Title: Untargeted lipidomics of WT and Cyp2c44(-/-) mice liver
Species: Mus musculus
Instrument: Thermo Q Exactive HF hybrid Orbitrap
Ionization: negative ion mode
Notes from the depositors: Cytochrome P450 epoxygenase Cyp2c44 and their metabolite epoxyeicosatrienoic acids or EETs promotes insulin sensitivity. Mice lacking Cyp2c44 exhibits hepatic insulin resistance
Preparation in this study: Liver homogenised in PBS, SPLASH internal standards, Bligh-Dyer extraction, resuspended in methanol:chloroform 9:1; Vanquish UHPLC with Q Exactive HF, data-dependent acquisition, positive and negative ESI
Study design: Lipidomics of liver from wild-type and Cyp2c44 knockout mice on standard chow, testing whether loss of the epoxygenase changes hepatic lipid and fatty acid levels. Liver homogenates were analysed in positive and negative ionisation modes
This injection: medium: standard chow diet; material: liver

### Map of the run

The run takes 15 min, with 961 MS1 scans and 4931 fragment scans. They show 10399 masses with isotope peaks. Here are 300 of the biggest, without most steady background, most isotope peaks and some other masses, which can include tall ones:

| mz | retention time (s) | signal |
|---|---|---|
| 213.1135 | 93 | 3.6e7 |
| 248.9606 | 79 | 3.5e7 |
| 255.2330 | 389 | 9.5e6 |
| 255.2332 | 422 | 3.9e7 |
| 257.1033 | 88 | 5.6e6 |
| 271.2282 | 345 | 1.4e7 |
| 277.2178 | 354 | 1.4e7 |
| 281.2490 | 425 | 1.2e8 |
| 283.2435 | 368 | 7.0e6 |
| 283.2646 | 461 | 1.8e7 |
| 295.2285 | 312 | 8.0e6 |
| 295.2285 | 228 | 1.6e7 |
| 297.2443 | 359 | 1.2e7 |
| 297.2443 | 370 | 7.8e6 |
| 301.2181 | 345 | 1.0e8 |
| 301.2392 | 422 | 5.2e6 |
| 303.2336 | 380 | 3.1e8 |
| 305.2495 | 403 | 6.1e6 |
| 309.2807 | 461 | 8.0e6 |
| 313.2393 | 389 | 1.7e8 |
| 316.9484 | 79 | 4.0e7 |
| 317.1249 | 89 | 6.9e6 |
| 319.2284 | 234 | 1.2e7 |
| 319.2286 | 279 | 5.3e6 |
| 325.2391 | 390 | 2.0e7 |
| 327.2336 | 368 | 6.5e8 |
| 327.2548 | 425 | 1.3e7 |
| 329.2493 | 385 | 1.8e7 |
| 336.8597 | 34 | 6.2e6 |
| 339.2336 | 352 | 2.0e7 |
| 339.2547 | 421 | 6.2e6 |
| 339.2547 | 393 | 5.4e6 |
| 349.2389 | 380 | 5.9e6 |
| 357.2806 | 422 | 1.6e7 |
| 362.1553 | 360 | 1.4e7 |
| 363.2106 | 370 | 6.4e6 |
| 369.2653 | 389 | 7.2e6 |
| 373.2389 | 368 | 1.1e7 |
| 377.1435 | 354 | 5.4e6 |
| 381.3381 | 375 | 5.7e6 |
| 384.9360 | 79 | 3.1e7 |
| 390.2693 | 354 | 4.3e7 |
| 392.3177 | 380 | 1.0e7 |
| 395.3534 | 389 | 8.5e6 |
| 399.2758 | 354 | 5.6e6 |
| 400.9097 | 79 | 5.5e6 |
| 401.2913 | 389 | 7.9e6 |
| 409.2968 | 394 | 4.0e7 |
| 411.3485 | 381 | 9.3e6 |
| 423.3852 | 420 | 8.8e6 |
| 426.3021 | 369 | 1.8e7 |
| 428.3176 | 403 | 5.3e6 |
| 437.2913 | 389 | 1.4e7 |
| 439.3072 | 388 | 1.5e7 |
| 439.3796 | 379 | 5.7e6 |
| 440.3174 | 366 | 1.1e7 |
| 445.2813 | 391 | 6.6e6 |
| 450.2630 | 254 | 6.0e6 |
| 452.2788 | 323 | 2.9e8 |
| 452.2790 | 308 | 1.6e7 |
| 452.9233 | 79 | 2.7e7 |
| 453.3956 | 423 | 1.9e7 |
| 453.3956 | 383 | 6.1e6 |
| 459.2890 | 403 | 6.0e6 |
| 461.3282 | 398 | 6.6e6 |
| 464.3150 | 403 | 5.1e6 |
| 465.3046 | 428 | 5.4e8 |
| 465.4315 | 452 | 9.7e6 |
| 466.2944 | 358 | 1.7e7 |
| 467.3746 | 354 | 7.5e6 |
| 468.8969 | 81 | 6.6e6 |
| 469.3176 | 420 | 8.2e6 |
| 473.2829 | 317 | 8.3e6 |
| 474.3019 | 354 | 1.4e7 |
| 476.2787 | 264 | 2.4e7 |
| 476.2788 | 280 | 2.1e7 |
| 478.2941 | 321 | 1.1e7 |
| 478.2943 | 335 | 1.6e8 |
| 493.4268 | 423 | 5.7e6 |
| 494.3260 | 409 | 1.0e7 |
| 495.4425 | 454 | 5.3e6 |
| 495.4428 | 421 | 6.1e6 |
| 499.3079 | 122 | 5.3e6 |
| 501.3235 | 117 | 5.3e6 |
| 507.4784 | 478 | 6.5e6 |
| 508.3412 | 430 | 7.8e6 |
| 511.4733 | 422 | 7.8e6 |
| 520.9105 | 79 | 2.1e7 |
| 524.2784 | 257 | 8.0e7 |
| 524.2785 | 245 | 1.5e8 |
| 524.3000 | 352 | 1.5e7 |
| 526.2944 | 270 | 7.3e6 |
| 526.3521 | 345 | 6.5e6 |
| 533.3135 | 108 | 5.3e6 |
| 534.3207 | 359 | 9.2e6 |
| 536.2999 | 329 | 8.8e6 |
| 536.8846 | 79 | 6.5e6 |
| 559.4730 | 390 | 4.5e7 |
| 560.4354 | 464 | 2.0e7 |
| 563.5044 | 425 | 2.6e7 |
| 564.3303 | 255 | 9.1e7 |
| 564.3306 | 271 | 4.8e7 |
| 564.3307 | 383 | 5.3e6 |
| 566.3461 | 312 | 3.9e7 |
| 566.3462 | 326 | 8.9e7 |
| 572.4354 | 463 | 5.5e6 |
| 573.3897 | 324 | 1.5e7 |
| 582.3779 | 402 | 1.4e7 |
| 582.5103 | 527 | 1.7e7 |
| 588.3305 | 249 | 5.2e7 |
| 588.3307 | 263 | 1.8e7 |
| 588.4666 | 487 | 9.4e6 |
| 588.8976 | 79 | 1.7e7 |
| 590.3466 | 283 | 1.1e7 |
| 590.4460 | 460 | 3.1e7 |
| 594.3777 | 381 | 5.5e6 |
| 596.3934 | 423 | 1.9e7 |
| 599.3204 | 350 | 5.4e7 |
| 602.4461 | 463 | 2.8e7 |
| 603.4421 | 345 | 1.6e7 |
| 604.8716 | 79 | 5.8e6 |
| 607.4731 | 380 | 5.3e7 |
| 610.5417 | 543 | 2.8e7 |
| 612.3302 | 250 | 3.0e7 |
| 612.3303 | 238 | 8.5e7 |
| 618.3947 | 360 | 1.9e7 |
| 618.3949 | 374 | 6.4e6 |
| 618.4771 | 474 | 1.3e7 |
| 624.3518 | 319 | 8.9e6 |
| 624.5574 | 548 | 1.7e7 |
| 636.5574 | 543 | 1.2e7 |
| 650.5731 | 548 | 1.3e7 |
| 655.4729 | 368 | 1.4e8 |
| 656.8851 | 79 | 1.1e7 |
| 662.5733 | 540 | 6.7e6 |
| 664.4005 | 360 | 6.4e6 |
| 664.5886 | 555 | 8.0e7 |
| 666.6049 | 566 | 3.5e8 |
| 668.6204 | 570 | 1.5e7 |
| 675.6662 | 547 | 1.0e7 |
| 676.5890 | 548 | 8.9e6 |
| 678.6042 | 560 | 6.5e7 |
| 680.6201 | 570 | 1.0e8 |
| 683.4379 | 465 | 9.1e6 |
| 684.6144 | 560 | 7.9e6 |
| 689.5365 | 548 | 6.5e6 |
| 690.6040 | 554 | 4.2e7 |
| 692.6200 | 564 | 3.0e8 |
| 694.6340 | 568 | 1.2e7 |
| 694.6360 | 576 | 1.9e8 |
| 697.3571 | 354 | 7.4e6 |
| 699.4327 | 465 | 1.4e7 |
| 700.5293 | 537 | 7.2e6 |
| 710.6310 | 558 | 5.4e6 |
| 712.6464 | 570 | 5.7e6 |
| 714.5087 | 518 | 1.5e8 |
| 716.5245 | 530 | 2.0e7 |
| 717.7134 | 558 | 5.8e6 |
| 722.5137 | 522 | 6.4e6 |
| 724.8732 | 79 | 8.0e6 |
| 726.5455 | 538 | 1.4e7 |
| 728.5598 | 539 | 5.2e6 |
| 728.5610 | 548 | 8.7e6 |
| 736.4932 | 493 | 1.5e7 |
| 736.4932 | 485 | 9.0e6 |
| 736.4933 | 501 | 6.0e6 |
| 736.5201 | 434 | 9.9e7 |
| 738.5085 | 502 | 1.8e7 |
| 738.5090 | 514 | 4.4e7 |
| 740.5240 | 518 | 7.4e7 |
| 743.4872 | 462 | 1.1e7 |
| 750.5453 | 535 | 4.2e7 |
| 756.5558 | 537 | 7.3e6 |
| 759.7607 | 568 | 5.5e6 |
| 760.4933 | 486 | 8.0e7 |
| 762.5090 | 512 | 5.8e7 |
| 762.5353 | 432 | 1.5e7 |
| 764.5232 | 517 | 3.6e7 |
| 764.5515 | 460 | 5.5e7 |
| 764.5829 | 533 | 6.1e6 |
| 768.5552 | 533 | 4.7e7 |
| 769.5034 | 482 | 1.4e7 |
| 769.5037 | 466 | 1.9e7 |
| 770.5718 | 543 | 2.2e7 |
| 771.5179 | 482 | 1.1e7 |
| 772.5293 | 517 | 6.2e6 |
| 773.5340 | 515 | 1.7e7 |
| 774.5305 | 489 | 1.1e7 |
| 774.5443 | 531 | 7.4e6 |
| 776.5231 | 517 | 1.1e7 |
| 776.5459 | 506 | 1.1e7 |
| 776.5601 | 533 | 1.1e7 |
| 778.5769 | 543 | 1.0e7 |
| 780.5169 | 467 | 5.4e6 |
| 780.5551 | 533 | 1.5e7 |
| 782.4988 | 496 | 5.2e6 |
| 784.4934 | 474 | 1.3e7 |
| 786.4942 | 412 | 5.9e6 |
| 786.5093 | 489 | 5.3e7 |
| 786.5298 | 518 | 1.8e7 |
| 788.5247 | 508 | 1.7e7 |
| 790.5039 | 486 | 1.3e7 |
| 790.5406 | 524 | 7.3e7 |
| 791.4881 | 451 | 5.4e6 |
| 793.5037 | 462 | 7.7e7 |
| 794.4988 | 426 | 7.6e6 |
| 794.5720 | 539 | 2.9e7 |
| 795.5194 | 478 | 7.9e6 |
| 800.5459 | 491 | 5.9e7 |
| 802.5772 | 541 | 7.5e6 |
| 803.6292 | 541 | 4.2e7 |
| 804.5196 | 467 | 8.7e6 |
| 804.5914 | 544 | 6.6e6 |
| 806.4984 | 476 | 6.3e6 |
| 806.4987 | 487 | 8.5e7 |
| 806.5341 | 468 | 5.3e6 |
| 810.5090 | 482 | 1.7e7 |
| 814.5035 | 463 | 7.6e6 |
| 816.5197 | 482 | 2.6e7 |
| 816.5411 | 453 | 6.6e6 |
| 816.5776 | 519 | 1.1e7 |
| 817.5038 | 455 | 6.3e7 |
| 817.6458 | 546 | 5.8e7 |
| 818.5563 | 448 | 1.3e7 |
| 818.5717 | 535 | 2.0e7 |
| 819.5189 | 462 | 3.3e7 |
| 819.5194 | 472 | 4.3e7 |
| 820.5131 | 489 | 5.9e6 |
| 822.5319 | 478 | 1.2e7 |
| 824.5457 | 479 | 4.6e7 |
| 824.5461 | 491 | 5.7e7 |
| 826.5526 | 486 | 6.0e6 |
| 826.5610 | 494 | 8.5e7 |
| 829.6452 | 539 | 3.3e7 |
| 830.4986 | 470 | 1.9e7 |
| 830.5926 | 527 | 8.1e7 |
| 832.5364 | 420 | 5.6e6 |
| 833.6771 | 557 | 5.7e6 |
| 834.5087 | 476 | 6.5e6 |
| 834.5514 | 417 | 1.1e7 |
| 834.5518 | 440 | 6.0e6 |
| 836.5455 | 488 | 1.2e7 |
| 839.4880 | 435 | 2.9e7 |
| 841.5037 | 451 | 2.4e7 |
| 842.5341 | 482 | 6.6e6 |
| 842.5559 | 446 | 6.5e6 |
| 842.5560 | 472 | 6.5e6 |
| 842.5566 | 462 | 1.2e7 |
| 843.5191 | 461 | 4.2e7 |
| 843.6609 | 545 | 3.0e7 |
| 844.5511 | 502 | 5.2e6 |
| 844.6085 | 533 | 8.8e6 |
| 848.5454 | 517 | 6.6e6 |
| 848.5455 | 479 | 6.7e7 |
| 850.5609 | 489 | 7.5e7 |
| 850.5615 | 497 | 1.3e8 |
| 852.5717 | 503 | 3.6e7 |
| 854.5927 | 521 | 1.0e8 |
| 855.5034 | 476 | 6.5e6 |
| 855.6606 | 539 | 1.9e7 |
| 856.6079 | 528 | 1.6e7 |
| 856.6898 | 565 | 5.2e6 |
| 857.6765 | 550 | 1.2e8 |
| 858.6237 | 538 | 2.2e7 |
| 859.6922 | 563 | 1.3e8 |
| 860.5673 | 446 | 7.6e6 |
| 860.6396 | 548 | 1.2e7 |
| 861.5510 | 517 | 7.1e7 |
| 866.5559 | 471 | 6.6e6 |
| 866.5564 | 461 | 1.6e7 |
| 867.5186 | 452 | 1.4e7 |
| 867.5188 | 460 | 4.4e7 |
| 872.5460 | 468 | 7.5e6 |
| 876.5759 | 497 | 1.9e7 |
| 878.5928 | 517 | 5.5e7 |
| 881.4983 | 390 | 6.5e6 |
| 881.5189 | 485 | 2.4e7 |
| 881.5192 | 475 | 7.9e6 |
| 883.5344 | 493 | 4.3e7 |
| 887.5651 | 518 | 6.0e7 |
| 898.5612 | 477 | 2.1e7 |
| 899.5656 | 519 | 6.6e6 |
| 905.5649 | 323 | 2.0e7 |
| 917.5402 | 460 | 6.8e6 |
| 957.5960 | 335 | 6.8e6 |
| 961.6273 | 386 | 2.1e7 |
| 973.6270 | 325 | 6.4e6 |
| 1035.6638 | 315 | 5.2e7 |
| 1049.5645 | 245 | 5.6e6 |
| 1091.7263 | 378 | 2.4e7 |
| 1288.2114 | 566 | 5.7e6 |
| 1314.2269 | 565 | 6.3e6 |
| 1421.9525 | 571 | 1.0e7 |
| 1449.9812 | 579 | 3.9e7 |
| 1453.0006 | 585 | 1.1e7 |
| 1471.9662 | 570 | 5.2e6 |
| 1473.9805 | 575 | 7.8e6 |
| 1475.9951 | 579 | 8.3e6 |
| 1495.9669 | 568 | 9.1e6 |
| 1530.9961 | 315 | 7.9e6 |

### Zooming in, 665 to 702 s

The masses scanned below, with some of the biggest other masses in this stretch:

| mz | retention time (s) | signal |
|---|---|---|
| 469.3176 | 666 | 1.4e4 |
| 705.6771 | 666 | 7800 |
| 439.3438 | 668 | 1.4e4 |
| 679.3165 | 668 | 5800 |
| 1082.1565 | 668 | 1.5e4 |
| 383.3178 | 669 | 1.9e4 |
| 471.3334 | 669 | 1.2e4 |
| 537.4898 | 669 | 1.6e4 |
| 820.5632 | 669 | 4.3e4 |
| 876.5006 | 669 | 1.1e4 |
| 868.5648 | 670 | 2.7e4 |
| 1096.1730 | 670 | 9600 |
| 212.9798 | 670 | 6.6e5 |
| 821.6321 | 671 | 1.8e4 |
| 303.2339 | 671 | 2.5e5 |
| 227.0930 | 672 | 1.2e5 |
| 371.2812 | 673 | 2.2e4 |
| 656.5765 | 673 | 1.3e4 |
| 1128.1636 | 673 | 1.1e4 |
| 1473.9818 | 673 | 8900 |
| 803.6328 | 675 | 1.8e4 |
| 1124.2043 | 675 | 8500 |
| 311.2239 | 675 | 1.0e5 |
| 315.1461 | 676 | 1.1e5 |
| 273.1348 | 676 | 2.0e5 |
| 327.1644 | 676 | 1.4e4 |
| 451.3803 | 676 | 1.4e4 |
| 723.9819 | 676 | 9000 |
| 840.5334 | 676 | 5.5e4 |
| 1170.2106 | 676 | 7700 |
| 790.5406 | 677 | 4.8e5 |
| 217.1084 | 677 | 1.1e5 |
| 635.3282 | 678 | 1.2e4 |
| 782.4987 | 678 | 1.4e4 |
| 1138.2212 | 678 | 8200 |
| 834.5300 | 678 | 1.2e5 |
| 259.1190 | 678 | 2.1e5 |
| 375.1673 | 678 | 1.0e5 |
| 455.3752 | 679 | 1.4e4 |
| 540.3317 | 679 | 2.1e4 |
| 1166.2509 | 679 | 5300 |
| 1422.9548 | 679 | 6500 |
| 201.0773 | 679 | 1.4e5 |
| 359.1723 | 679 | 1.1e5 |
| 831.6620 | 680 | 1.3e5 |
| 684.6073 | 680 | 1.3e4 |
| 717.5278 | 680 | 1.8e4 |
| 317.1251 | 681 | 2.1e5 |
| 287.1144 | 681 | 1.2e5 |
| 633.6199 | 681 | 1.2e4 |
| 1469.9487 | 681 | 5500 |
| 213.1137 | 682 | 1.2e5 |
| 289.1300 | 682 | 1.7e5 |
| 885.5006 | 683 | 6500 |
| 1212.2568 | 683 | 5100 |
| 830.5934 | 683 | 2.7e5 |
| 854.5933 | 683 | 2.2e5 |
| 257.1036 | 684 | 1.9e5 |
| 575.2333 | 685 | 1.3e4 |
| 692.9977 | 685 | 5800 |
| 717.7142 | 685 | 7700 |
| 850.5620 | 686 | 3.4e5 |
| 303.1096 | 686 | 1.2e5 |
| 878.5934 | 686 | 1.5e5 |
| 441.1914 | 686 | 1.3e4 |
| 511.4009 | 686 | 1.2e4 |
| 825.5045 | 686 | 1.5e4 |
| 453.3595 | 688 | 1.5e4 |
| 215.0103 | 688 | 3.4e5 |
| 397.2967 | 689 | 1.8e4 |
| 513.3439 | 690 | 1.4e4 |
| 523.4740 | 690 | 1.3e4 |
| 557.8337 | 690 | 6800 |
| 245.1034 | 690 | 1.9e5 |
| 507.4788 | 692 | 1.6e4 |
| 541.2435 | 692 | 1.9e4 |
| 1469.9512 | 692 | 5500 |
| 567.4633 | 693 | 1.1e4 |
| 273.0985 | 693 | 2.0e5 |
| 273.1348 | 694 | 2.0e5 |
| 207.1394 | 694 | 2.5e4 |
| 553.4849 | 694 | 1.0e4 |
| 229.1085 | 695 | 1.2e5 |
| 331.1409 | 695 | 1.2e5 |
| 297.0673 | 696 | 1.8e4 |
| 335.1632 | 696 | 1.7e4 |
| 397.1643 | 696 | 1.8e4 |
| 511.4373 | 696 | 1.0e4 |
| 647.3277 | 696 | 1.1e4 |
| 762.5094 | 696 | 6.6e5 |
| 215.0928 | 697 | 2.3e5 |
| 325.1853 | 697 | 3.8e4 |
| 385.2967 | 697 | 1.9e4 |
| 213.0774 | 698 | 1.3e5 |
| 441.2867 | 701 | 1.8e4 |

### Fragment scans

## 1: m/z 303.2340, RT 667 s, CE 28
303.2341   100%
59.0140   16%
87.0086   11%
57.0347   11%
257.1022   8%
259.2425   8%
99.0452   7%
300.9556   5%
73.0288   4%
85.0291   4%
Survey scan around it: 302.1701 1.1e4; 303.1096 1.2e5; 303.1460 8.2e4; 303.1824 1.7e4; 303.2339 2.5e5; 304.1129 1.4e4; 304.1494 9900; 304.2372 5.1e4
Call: Tentatively the lipid FA 20:4 (C20H32O2, [M-H]-). This scan alone may not settle the call. Estimated probability 0.56.
Fragment ions:
  m/z 303.2341 C20H31O2- (precursor)
  m/z 259.2425 C19H31- (CO2 lost)
  m/z 99.0452 C5H7O2-
  m/z 85.0291 C4H5O2-
  m/z 73.0288 C3H5O2-
  m/z 59.0140 C2H3O2-
  m/z 57.0347 C3H5O-

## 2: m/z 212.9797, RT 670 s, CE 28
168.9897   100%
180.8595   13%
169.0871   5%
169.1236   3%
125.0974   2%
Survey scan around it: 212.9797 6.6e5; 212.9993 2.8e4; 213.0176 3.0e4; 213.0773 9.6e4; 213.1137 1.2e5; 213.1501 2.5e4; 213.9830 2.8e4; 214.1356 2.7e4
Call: Tentatively PFBA, O=C(O)C(F)(F)C(F)(F)C(F)(F)F (C4HF7O2, [M-H]-). Estimated probability 0.58. Class: Alkyl halides.
Possible structures for C4HF7O2 [M-H]- (probability):
  PFBA, O=C(O)C(F)(F)C(F)(F)C(F)(F)F (0.58)
  other (0.42)
Fragment ions:
  m/z 168.9897 C3F7- (CO2 lost)

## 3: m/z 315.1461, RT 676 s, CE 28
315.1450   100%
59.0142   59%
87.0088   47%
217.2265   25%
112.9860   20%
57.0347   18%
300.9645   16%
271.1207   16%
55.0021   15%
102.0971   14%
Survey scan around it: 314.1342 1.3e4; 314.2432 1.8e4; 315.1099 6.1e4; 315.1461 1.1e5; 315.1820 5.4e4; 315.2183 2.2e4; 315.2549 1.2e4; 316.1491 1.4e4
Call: Fragments with one fitting formula: 87.0088 C3H3O3-, 59.0142 C2H3O2-, 57.0347 C3H5O-. The spectrum may be mixed.

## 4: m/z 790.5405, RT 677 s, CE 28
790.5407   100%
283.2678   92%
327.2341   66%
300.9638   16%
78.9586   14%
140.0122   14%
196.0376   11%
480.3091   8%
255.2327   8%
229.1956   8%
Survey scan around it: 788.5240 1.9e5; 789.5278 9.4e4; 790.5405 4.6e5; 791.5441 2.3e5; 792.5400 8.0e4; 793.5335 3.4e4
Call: Composition C45H77NO8P-; not identified further.

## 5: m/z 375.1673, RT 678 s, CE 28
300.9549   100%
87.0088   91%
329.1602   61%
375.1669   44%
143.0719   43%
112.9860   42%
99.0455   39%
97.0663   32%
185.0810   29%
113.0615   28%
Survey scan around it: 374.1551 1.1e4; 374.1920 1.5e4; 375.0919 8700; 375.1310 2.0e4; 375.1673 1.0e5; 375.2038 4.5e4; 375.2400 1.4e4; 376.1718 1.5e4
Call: Tentative composition C17H27O9-. Estimated probability 0.58.
Fragment ions:
  m/z 375.1669 C17H27O9- (precursor)
  m/z 329.1602 C16H25O7- (CH2O2 lost)
  m/z 143.0719 C7H11O3-
  m/z 113.0615 C6H9O2-
  m/z 99.0455 C5H7O2-
  m/z 97.0663 C6H9O-
  m/z 87.0088 C3H3O3-

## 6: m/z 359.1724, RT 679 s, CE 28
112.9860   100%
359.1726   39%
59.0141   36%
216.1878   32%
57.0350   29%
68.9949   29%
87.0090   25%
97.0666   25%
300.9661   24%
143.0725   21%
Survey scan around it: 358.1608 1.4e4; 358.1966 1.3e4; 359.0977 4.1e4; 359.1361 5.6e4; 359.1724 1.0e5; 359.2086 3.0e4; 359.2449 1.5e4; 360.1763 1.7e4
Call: Fragments with one fitting formula: 97.0666 C6H9O-, 87.0090 C3H3O3-, 59.0141 C2H3O2-, 57.0350 C3H5O-. The spectrum may be mixed.

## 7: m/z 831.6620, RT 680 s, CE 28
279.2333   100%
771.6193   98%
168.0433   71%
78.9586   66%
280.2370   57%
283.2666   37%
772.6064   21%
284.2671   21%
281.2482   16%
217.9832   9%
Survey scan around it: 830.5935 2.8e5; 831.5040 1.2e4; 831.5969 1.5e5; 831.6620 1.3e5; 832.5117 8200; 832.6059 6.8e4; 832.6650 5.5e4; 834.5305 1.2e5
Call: Tentatively the lipid SM 39:1;O2 (C44H89N2O6P, [M+CH3COO]-). Estimated probability 0.70. The spectrum may be mixed.
Fragment ions:
  m/z 281.2482 C18H33O2-
  m/z 279.2333 C18H31O2-
  m/z 168.0433 C4H11NO4P-
  m/z 78.9586 O3P-

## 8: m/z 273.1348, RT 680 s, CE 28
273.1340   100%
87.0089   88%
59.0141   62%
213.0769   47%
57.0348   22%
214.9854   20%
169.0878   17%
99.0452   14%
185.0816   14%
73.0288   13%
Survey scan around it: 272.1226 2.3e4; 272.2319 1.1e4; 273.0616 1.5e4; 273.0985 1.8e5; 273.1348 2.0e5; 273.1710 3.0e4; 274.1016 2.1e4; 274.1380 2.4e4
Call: Composition C13H21O6-; not identified further. Estimated probability 1.00.
Fragment ions:
  m/z 273.1340 C13H21O6- (precursor)
  m/z 213.0769 C10H13O5- (C3H8O lost)
  m/z 185.0816 C9H13O4- (C4H8O2 lost)
  m/z 169.0878 C9H13O3-
  m/z 99.0452 C5H7O2-
  m/z 87.0089 C3H3O3-
  m/z 73.0288 C3H5O2-
  m/z 59.0141 C2H3O2-
  m/z 57.0348 C3H5O-

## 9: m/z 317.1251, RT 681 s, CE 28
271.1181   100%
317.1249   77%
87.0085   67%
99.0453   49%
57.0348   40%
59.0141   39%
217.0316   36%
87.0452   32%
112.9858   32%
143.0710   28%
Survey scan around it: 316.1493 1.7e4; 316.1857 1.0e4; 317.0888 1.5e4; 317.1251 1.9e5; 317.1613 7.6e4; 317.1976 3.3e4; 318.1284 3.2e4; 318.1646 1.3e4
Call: Composition C14H21O8-; not identified further. Estimated probability 0.94.
Fragment ions:
  m/z 317.1249 C14H21O8- (precursor)
  m/z 271.1181 C13H19O6- (CH2O2 lost)
  m/z 143.0710 C7H11O3-
  m/z 99.0453 C5H7O2-
  m/z 87.0452 C4H7O2-
  m/z 87.0085 C3H3O3-
  m/z 59.0141 C2H3O2-
  m/z 57.0348 C3H5O-

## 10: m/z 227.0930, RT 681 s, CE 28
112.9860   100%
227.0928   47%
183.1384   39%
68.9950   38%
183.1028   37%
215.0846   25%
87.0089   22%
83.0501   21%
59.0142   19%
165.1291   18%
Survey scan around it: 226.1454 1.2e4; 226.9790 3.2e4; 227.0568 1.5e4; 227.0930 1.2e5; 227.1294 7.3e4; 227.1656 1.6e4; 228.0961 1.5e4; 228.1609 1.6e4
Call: Tentative composition C11H15O5-. The spectrum may be mixed.

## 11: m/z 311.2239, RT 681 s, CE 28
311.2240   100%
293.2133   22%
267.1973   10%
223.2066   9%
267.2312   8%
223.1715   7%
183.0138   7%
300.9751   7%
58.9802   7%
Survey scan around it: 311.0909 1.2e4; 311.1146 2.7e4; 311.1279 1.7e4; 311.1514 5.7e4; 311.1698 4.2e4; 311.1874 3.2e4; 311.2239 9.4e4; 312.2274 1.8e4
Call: Likely formula C18H32O4 ([M-H]-, ion C18H31O4-). Estimated probability 0.94. Class: Fatty Acyls.
Fragment ions:
  m/z 311.2240 C18H31O4- (precursor)
  m/z 293.2133 C18H29O3- (H2O lost)
  m/z 267.1973 C16H27O3- (C2H4O lost)
  m/z 223.2066 C15H27O- (C3H4O3 lost)
  m/z 223.1715 C14H23O2- (C4H8O2 lost)

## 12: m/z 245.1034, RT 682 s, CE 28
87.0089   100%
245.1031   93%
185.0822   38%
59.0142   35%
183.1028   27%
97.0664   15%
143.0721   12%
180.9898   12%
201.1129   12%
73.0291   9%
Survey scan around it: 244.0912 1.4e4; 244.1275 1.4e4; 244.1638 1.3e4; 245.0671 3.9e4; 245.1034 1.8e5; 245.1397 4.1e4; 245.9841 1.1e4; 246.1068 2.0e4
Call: Composition C11H17O6-; not identified further. Estimated probability 1.00.
Fragment ions:
  m/z 245.1031 C11H17O6- (precursor)
  m/z 201.1129 C10H17O4- (CO2 lost)
  m/z 185.0822 C9H13O4- (C2H4O2 lost)
  m/z 183.1028 C10H15O3- (CH2O3 lost)
  m/z 143.0721 C7H11O3-
  m/z 97.0664 C6H9O-
  m/z 87.0089 C3H3O3-
  m/z 73.0291 C3H5O2-
  m/z 59.0142 C2H3O2-

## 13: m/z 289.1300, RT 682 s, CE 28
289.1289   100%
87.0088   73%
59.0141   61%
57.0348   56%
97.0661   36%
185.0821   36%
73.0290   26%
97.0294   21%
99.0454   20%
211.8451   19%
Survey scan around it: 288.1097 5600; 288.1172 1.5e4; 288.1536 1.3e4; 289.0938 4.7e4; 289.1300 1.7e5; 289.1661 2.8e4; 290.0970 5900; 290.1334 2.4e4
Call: Tentative composition C13H21O7-. Estimated probability 0.73.
Fragment ions:
  m/z 289.1289 C13H21O7- (precursor)
  m/z 185.0821 C9H13O4-
  m/z 99.0454 C5H7O2-
  m/z 97.0661 C6H9O-
  m/z 97.0294 C5H5O2-
  m/z 87.0088 C3H3O3-
  m/z 73.0290 C3H5O2-
  m/z 59.0141 C2H3O2-
  m/z 57.0348 C3H5O-

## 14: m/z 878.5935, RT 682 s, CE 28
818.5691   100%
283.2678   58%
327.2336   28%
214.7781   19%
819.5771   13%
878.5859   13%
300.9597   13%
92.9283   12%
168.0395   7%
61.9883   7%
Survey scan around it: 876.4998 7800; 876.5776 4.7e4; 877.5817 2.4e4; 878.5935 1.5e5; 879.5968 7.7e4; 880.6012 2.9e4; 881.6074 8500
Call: Likely formula C48H84NO8P ([M+HCOO]-, ion C49H85NO10P-). Estimated probability 0.99. Class: Glycerophospholipids.
Fragment ions:
  m/z 878.5859 C49H85NO10P- (precursor)
  m/z 819.5771 C47H82NO8P-•
  m/z 818.5691 C47H81NO8P- (C2H4O2 lost)
  m/z 327.2336 C22H31O2-

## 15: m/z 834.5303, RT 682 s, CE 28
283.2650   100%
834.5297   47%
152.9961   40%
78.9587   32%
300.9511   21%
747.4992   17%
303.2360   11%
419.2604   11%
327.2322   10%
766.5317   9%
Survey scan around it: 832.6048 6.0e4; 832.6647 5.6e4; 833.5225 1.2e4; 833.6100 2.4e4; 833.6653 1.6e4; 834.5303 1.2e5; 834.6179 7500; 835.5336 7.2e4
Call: Fragments are those of a phosphatidylserine. Mass fits PS 18:0_22:6, C46H78NO10P, as [M-H]-. Double-bond positions are not determined.
Fragment ions:
  m/z 834.5297 C46H77NO10P- (precursor)
  m/z 747.4992 C43H72O8P- (C3H5NO2 lost)
  m/z 419.2604 C28H35O3-
  m/z 283.2650 C18H35O2-
  m/z 152.9961 C3H6O5P-
  m/z 78.9587 O3P-

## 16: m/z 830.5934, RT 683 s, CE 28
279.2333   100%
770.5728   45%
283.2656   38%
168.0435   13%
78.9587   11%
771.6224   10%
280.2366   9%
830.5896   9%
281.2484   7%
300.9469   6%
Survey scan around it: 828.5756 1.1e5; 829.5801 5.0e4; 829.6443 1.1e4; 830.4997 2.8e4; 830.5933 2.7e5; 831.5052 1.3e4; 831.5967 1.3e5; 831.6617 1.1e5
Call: Fragments are those of a phosphatidylcholine. Mass fits PC 18:0_18:2, C44H84NO8P, as [M+HCOO]-. Chain lengths come from the fragments; sn-positions and double-bond positions are open.
Fragment ions:
  m/z 830.5896 C45H85NO10P- (precursor)
  m/z 770.5728 C43H81NO8P- (C2H4O2 lost)
  m/z 283.2656 C18H35O2-
  m/z 281.2484 C18H33O2-
  m/z 279.2333 C18H31O2-
  m/z 168.0435 C4H11NO4P-
  m/z 78.9587 O3P-

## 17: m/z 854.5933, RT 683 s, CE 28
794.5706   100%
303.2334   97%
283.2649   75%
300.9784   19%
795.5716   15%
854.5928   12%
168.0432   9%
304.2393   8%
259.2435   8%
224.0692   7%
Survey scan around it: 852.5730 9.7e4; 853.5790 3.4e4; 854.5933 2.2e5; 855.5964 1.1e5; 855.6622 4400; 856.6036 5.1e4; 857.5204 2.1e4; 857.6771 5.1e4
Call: Lipid: PC 18:0_20:4 (C46H84NO8P, [M+HCOO]-). Chain lengths come from the fragments; sn-positions and double-bond positions are open.
Fragment ions:
  m/z 854.5928 C47H85NO10P- (precursor)
  m/z 794.5706 C45H81NO8P- (C2H4O2 lost)
  m/z 303.2334 C20H31O2-
  m/z 283.2649 C18H35O2-
  m/z 259.2435 C19H31-
  m/z 224.0692 C7H15NO5P-
  m/z 168.0432 C4H11NO4P-

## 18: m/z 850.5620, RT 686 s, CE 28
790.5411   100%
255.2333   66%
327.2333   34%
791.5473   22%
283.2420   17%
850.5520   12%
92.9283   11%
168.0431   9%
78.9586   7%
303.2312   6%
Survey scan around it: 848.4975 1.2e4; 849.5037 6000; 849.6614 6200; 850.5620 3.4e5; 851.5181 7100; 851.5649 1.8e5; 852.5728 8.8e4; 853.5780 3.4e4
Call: The fragments point to phosphatidylcholine: PC 16:0_22:6, C46H80NO8P, [M+HCOO]-. Chain lengths come from the fragments; sn-positions and double-bond positions are open.
Fragment ions:
  m/z 850.5520 C47H81NO10P- (precursor)
  m/z 790.5411 C45H77NO8P- (C2H4O2 lost)
  m/z 327.2333 C22H31O2-
  m/z 255.2333 C16H31O2-
  m/z 168.0431 C4H11NO4P-
  m/z 78.9586 O3P-

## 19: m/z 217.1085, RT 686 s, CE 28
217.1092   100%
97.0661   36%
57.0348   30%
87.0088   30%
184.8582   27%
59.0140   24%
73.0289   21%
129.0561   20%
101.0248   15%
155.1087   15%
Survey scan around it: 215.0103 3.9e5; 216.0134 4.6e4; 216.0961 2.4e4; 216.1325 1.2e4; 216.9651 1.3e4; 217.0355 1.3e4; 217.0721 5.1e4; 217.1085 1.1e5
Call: Composition C10H17O5-; not identified further. Estimated probability 0.99.
Fragment ions:
  m/z 217.1092 C10H17O5- (precursor)
  m/z 155.1087 C9H15O2- (CH2O3 lost)
  m/z 129.0561 C6H9O3- (C4H8O2 lost)
  m/z 101.0248 C4H5O3-
  m/z 97.0661 C6H9O-
  m/z 87.0088 C3H3O3-
  m/z 73.0289 C3H5O2-
  m/z 59.0140 C2H3O2-
  m/z 57.0348 C3H5O-

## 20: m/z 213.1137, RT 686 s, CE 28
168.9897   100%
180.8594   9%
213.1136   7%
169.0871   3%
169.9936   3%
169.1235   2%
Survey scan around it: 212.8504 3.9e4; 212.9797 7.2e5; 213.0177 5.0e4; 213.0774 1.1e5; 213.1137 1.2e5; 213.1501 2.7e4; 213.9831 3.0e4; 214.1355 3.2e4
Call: Tentative composition C11H17O4-. This ion alone may not settle the call. Much of the strong signal is not assigned to this ion. The spectrum may be mixed.

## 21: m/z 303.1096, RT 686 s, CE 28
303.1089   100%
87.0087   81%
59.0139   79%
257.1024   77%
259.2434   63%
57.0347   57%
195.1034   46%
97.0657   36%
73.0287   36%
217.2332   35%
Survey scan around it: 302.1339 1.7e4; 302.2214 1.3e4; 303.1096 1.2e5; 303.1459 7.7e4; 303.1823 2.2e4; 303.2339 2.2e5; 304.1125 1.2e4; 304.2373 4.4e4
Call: Composition C13H19O8-; not identified further. This ion alone may not settle the call. Estimated probability 0.95.
Fragment ions:
  m/z 303.1089 C13H19O8- (precursor)
  m/z 195.1034 C11H15O3-
  m/z 97.0657 C6H9O-
  m/z 87.0087 C3H3O3-
  m/z 73.0287 C3H5O2-
  m/z 59.0139 C2H3O2-
  m/z 57.0347 C3H5O-

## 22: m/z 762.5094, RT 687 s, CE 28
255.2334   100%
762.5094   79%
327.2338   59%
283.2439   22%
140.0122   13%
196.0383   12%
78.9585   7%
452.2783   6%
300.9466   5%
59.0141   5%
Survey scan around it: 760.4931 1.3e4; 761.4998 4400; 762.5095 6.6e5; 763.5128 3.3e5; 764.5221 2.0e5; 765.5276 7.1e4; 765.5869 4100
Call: [M-H]- of PE 16:0_22:6, C43H74NO8P (rule-based lipid annotation).
Fragment ions:
  m/z 762.5094 C43H73NO8P- (precursor)
  m/z 452.2783 C21H43NO7P-
  m/z 327.2338 C22H31O2-
  m/z 283.2439 C21H31-
  m/z 255.2334 C16H31O2-
  m/z 196.0383 C5H11NO5P-
  m/z 140.0122 C2H7NO4P-
  m/z 78.9585 O3P-
  m/z 59.0141 C2H3O2-

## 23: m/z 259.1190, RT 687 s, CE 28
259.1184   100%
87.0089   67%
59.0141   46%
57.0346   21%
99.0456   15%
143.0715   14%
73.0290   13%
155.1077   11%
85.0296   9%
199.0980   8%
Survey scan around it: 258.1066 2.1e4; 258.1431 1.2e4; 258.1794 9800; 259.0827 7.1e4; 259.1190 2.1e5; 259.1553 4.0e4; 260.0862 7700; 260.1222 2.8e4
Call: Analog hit: Ascorbic acid | O=C1OC(C(O)CO)C(O)=C1O | [M-H]- | delta +84.0939 | +C6H12. (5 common, 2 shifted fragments) So [M-H]- of C12H20O6. The scaffold is a hypothesis.
Fragment ions:
  m/z 259.1184 C12H19O6- (precursor)
  m/z 199.0980 C10H15O4- (C2H4O2 lost)
  m/z 155.1077 C9H15O2-
  m/z 87.0089 C3H3O3-
  m/z 85.0296 C4H5O2-
  m/z 73.0290 C3H5O2-
  m/z 59.0141 C2H3O2-
  m/z 57.0346 C3H5O-

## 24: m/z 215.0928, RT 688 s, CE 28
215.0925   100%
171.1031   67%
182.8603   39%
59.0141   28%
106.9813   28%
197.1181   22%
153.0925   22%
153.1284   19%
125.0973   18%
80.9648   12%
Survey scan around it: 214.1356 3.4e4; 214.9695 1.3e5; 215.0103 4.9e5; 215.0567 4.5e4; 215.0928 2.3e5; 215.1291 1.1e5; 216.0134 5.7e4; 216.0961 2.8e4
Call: Composition C10H15O5-; not identified further. Estimated probability 1.00.
Fragment ions:
  m/z 215.0925 C10H15O5- (precursor)
  m/z 171.1031 C9H15O3- (CO2 lost)
  m/z 153.0925 C9H13O2- (CH2O3 lost)
  m/z 125.0973 C8H13O- (C2H2O4 lost)
  m/z 59.0141 C2H3O2-

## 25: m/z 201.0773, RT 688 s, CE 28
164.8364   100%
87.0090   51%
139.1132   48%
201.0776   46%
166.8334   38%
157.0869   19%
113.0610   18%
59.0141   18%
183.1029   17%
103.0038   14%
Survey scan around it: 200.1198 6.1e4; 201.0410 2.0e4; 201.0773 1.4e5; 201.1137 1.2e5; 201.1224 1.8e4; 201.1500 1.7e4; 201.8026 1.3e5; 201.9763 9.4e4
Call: Tentative composition C9H13O5-. The call may need more than this one scan. The spectrum may be mixed.

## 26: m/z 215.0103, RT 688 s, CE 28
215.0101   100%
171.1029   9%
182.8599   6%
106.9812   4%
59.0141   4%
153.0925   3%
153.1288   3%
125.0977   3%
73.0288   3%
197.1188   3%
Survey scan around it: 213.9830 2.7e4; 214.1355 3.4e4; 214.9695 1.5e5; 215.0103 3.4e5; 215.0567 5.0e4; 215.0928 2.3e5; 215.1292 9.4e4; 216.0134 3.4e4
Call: Fragments with one fitting formula: 59.0141 C2H3O2-. The spectrum may be mixed.

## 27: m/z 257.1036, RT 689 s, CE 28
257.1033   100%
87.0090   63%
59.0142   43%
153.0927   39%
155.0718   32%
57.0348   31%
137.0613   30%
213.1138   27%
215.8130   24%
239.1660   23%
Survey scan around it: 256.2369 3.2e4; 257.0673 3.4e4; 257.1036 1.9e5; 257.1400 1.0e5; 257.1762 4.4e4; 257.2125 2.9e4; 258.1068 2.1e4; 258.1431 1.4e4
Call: Composition C12H17O6-; not identified further. Estimated probability 0.99.
Fragment ions:
  m/z 257.1033 C12H17O6- (precursor)
  m/z 213.1138 C11H17O4- (CO2 lost)
  m/z 155.0718 C8H11O3-
  m/z 153.0927 C9H13O2-
  m/z 137.0613 C8H9O2-
  m/z 87.0090 C3H3O3-
  m/z 59.0142 C2H3O2-
  m/z 57.0348 C3H5O-

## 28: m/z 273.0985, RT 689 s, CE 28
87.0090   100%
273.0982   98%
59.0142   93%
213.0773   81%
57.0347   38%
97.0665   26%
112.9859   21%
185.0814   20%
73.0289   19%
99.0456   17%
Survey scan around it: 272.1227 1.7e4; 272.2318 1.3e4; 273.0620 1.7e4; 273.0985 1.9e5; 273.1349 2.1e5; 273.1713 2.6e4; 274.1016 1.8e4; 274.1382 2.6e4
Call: Composition C12H17O7-; not identified further. Estimated probability 0.99.
Fragment ions:
  m/z 273.0982 C12H17O7- (precursor)
  m/z 213.0773 C10H13O5- (C2H4O2 lost)
  m/z 185.0814 C9H13O4- (C3H4O3 lost)
  m/z 99.0456 C5H7O2-
  m/z 97.0665 C6H9O-
  m/z 87.0090 C3H3O3-
  m/z 73.0289 C3H5O2-
  m/z 59.0142 C2H3O2-
  m/z 57.0347 C3H5O-

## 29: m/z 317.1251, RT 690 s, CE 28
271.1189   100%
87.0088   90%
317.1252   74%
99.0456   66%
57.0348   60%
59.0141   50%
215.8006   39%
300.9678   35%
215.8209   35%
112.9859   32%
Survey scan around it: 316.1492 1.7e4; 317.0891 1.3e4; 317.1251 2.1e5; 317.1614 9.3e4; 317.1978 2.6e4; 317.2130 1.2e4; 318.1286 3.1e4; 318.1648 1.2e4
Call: Composition C14H21O8-; not identified further. Estimated probability 0.94.
Fragment ions:
  m/z 317.1252 C14H21O8- (precursor)
  m/z 271.1189 C13H19O6- (CH2O2 lost)
  m/z 99.0456 C5H7O2-
  m/z 87.0088 C3H3O3-
  m/z 59.0141 C2H3O2-
  m/z 57.0348 C3H5O-

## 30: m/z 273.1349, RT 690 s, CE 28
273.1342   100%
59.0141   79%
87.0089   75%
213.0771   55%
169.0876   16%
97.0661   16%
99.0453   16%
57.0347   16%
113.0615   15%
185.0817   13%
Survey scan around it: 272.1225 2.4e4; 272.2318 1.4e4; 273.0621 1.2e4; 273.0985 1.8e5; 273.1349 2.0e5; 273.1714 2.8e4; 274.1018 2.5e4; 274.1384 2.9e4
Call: Composition C13H21O6-; not identified further. Estimated probability 1.00.
Fragment ions:
  m/z 273.1342 C13H21O6- (precursor)
  m/z 213.0771 C10H13O5- (C3H8O lost)
  m/z 185.0817 C9H13O4- (C4H8O2 lost)
  m/z 169.0876 C9H13O3-
  m/z 113.0615 C6H9O2-
  m/z 99.0453 C5H7O2-
  m/z 97.0661 C6H9O-
  m/z 87.0089 C3H3O3-
  m/z 59.0141 C2H3O2-
  m/z 57.0347 C3H5O-

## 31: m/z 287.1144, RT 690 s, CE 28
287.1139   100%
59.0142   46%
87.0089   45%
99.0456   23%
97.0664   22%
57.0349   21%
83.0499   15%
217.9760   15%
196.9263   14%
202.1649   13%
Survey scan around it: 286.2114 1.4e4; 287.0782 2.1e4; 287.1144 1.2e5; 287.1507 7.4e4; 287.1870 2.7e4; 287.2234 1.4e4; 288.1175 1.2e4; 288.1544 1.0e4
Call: Tentative composition C13H19O7-. Estimated probability 0.64. The spectrum may be mixed.
Fragment ions:
  m/z 287.1139 C13H19O7- (precursor)
  m/z 99.0456 C5H7O2-
  m/z 97.0664 C6H9O-
  m/z 87.0089 C3H3O3-
  m/z 83.0499 C5H7O-
  m/z 59.0142 C2H3O2-
  m/z 57.0349 C3H5O-

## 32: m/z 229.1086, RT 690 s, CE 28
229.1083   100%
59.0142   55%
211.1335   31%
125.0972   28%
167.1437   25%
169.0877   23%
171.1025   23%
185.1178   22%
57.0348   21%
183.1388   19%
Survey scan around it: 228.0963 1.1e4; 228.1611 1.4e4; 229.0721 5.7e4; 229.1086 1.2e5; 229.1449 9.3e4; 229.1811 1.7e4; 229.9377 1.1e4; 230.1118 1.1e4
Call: Composition C11H17O5-; not identified further. Estimated probability 0.98.
Fragment ions:
  m/z 229.1083 C11H17O5- (precursor)
  m/z 185.1178 C10H17O3- (CO2 lost)
  m/z 171.1025 C9H15O3- (C2H2O2 lost)
  m/z 169.0877 C9H13O3- (C2H4O2 lost)
  m/z 125.0972 C8H13O-
  m/z 59.0142 C2H3O2-
  m/z 57.0348 C3H5O-

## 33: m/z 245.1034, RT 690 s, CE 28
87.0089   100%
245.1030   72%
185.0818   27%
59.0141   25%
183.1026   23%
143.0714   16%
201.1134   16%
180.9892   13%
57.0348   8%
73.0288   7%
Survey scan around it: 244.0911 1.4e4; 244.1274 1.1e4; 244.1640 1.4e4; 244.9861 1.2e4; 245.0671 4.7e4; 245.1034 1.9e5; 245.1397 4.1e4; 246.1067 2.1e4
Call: Composition C11H17O6-; not identified further. Estimated probability 1.00.
Fragment ions:
  m/z 245.1030 C11H17O6- (precursor)
  m/z 201.1134 C10H17O4- (CO2 lost)
  m/z 185.0818 C9H13O4- (C2H4O2 lost)
  m/z 183.1026 C10H15O3- (CH2O3 lost)
  m/z 143.0714 C7H11O3-
  m/z 87.0089 C3H3O3-
  m/z 73.0288 C3H5O2-
  m/z 59.0141 C2H3O2-
  m/z 57.0348 C3H5O-

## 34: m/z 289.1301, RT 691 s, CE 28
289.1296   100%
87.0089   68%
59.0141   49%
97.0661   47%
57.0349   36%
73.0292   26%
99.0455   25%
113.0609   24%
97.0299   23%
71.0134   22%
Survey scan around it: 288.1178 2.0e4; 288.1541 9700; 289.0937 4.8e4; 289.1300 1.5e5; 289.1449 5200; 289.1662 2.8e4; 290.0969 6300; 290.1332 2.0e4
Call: Tentative composition C13H21O7-. Estimated probability 0.73.
Fragment ions:
  m/z 289.1296 C13H21O7- (precursor)
  m/z 113.0609 C6H9O2-
  m/z 99.0455 C5H7O2-
  m/z 97.0661 C6H9O-
  m/z 97.0299 C5H5O2-
  m/z 87.0089 C3H3O3-
  m/z 73.0292 C3H5O2-
  m/z 71.0134 C3H3O2-
  m/z 59.0141 C2H3O2-
  m/z 57.0349 C3H5O-

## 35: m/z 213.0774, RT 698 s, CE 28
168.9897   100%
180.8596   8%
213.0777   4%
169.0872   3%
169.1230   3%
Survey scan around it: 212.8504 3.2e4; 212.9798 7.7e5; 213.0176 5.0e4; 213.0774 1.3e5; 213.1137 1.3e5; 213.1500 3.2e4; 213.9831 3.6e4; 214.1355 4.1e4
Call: Composition C10H13O5-; not identified further. Possibly formed in the source. Much of the strong signal is not assigned to this ion. The spectrum may be mixed.

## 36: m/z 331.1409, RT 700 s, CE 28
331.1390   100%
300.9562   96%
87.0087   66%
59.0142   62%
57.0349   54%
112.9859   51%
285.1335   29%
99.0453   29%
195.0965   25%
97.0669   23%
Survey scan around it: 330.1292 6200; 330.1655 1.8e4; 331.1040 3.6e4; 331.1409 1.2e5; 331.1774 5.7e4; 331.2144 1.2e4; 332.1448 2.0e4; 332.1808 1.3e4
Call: Tentative composition C15H23O8-. This scan alone may not settle the call. Estimated probability 0.69. The spectrum may be mixed.
Fragment ions:
  m/z 331.1390 C15H23O8- (precursor)
  m/z 99.0453 C5H7O2-
  m/z 97.0669 C6H9O-
  m/z 87.0087 C3H3O3-
  m/z 59.0142 C2H3O2-
  m/z 57.0349 C3H5O-

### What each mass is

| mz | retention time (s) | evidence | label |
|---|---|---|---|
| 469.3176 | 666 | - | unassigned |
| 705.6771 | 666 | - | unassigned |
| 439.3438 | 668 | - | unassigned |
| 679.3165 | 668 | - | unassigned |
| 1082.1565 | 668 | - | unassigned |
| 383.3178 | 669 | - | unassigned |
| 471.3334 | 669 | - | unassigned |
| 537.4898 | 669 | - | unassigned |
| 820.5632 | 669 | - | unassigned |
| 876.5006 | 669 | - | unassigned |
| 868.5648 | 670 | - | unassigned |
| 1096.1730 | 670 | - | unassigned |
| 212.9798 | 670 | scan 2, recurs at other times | tentatively PFBA, C4HF7O2 [M-H]-, usually a lab contaminant (perhaps background, or a peak's tail) |
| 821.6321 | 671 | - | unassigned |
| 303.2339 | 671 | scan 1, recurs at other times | tentatively FA 20:4, C20H32O2 [M-H]- (perhaps background, or a peak's tail) |
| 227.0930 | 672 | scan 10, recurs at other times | tentatively C11H15O5- (the spectrum may be mixed) (perhaps background, or a peak's tail) |
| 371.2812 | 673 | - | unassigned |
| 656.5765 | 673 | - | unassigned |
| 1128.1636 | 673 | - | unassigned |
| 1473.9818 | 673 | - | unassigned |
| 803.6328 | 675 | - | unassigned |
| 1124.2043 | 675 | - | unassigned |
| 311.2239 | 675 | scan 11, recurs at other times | probably C18H32O4 [M-H]- (perhaps background, or a peak's tail) |
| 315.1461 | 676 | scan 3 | unassigned |
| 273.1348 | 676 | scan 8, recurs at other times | C13H21O6- (perhaps background, or a peak's tail) |
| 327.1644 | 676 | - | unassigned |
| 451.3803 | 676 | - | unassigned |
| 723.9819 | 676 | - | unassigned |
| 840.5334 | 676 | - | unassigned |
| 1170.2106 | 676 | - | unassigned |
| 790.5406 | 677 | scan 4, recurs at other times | probably C45H77NO8P- (perhaps background, or a peak's tail) |
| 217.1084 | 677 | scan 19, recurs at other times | C10H17O5- (perhaps background, or a peak's tail) |
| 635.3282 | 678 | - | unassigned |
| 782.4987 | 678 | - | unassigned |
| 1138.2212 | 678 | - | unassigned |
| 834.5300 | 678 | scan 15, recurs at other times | PS 18:0_22:6, C46H78NO10P [M-H]- (perhaps background, or a peak's tail) |
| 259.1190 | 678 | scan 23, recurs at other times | probably C12H20O6 [M-H]- (perhaps background, or a peak's tail) |
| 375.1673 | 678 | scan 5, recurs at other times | tentatively C17H27O9- (perhaps background, or a peak's tail) |
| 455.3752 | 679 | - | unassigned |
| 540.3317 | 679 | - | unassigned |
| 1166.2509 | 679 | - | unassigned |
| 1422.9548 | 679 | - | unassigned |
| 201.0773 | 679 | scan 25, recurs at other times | tentatively C9H13O5- (the spectrum may be mixed) (perhaps background, or a peak's tail) |
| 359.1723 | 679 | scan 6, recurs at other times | unassigned (perhaps background, or a peak's tail) |
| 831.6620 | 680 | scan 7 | tentatively SM 39:1;O2, C44H89N2O6P [M+CH3COO]- (the spectrum may be mixed) |
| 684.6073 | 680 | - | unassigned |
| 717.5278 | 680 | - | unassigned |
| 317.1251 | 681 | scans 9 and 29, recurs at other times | C14H21O8- (perhaps background, or a peak's tail) |
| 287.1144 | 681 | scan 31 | tentatively C13H19O7- (the spectrum may be mixed) |
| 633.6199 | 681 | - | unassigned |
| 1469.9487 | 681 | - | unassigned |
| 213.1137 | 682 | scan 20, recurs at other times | tentatively C11H17O4- (the spectrum may be mixed) (perhaps background, or a peak's tail) |
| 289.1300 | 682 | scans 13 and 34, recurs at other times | tentatively C13H21O7- (perhaps background, or a peak's tail) |
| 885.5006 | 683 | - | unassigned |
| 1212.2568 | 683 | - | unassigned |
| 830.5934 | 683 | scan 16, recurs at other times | PC 18:0_18:2, C44H84NO8P [M+HCOO]- (perhaps background, or a peak's tail) |
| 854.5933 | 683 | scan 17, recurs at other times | PC 18:0_20:4, C46H84NO8P [M+HCOO]- (perhaps background, or a peak's tail) |
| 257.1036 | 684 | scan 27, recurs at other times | C12H17O6- (perhaps background, or a peak's tail) |
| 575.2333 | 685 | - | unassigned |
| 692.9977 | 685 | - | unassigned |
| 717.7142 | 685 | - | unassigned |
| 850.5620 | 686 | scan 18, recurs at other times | PC 16:0_22:6, C46H80NO8P [M+HCOO]- (perhaps background, or a peak's tail) |
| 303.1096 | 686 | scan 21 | probably C13H19O8- |
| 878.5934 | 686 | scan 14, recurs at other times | probably C48H84NO8P [M+HCOO]- (perhaps background, or a peak's tail) |
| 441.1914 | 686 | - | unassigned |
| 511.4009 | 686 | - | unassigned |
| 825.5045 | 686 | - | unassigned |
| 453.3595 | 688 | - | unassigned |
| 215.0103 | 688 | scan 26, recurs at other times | unassigned (perhaps background, or a peak's tail) |
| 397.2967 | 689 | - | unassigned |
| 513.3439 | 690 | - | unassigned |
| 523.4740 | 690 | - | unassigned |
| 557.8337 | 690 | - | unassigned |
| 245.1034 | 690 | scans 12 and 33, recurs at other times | C11H17O6- (perhaps background, or a peak's tail) |
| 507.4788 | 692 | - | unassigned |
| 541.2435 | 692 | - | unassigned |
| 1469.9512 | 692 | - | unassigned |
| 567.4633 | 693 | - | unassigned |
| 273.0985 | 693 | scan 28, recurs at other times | C12H17O7- (perhaps background, or a peak's tail) |
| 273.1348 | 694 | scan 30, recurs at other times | C13H21O6- (perhaps background, or a peak's tail) |
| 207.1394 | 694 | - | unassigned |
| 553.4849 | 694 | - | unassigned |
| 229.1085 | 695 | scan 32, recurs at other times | C11H17O5- (perhaps background, or a peak's tail) |
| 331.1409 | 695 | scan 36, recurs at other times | tentatively C15H23O8- (the spectrum may be mixed) (perhaps background, or a peak's tail) |
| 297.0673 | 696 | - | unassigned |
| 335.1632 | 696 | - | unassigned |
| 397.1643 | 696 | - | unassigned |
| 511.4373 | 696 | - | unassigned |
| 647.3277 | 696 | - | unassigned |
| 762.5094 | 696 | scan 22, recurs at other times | PE 16:0_22:6, C43H74NO8P [M-H]- (perhaps background, or a peak's tail) |
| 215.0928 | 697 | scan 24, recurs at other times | C10H15O5- (perhaps background, or a peak's tail) |
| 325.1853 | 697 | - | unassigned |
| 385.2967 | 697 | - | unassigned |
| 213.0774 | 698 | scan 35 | probably C10H13O5- (the spectrum may be mixed) |
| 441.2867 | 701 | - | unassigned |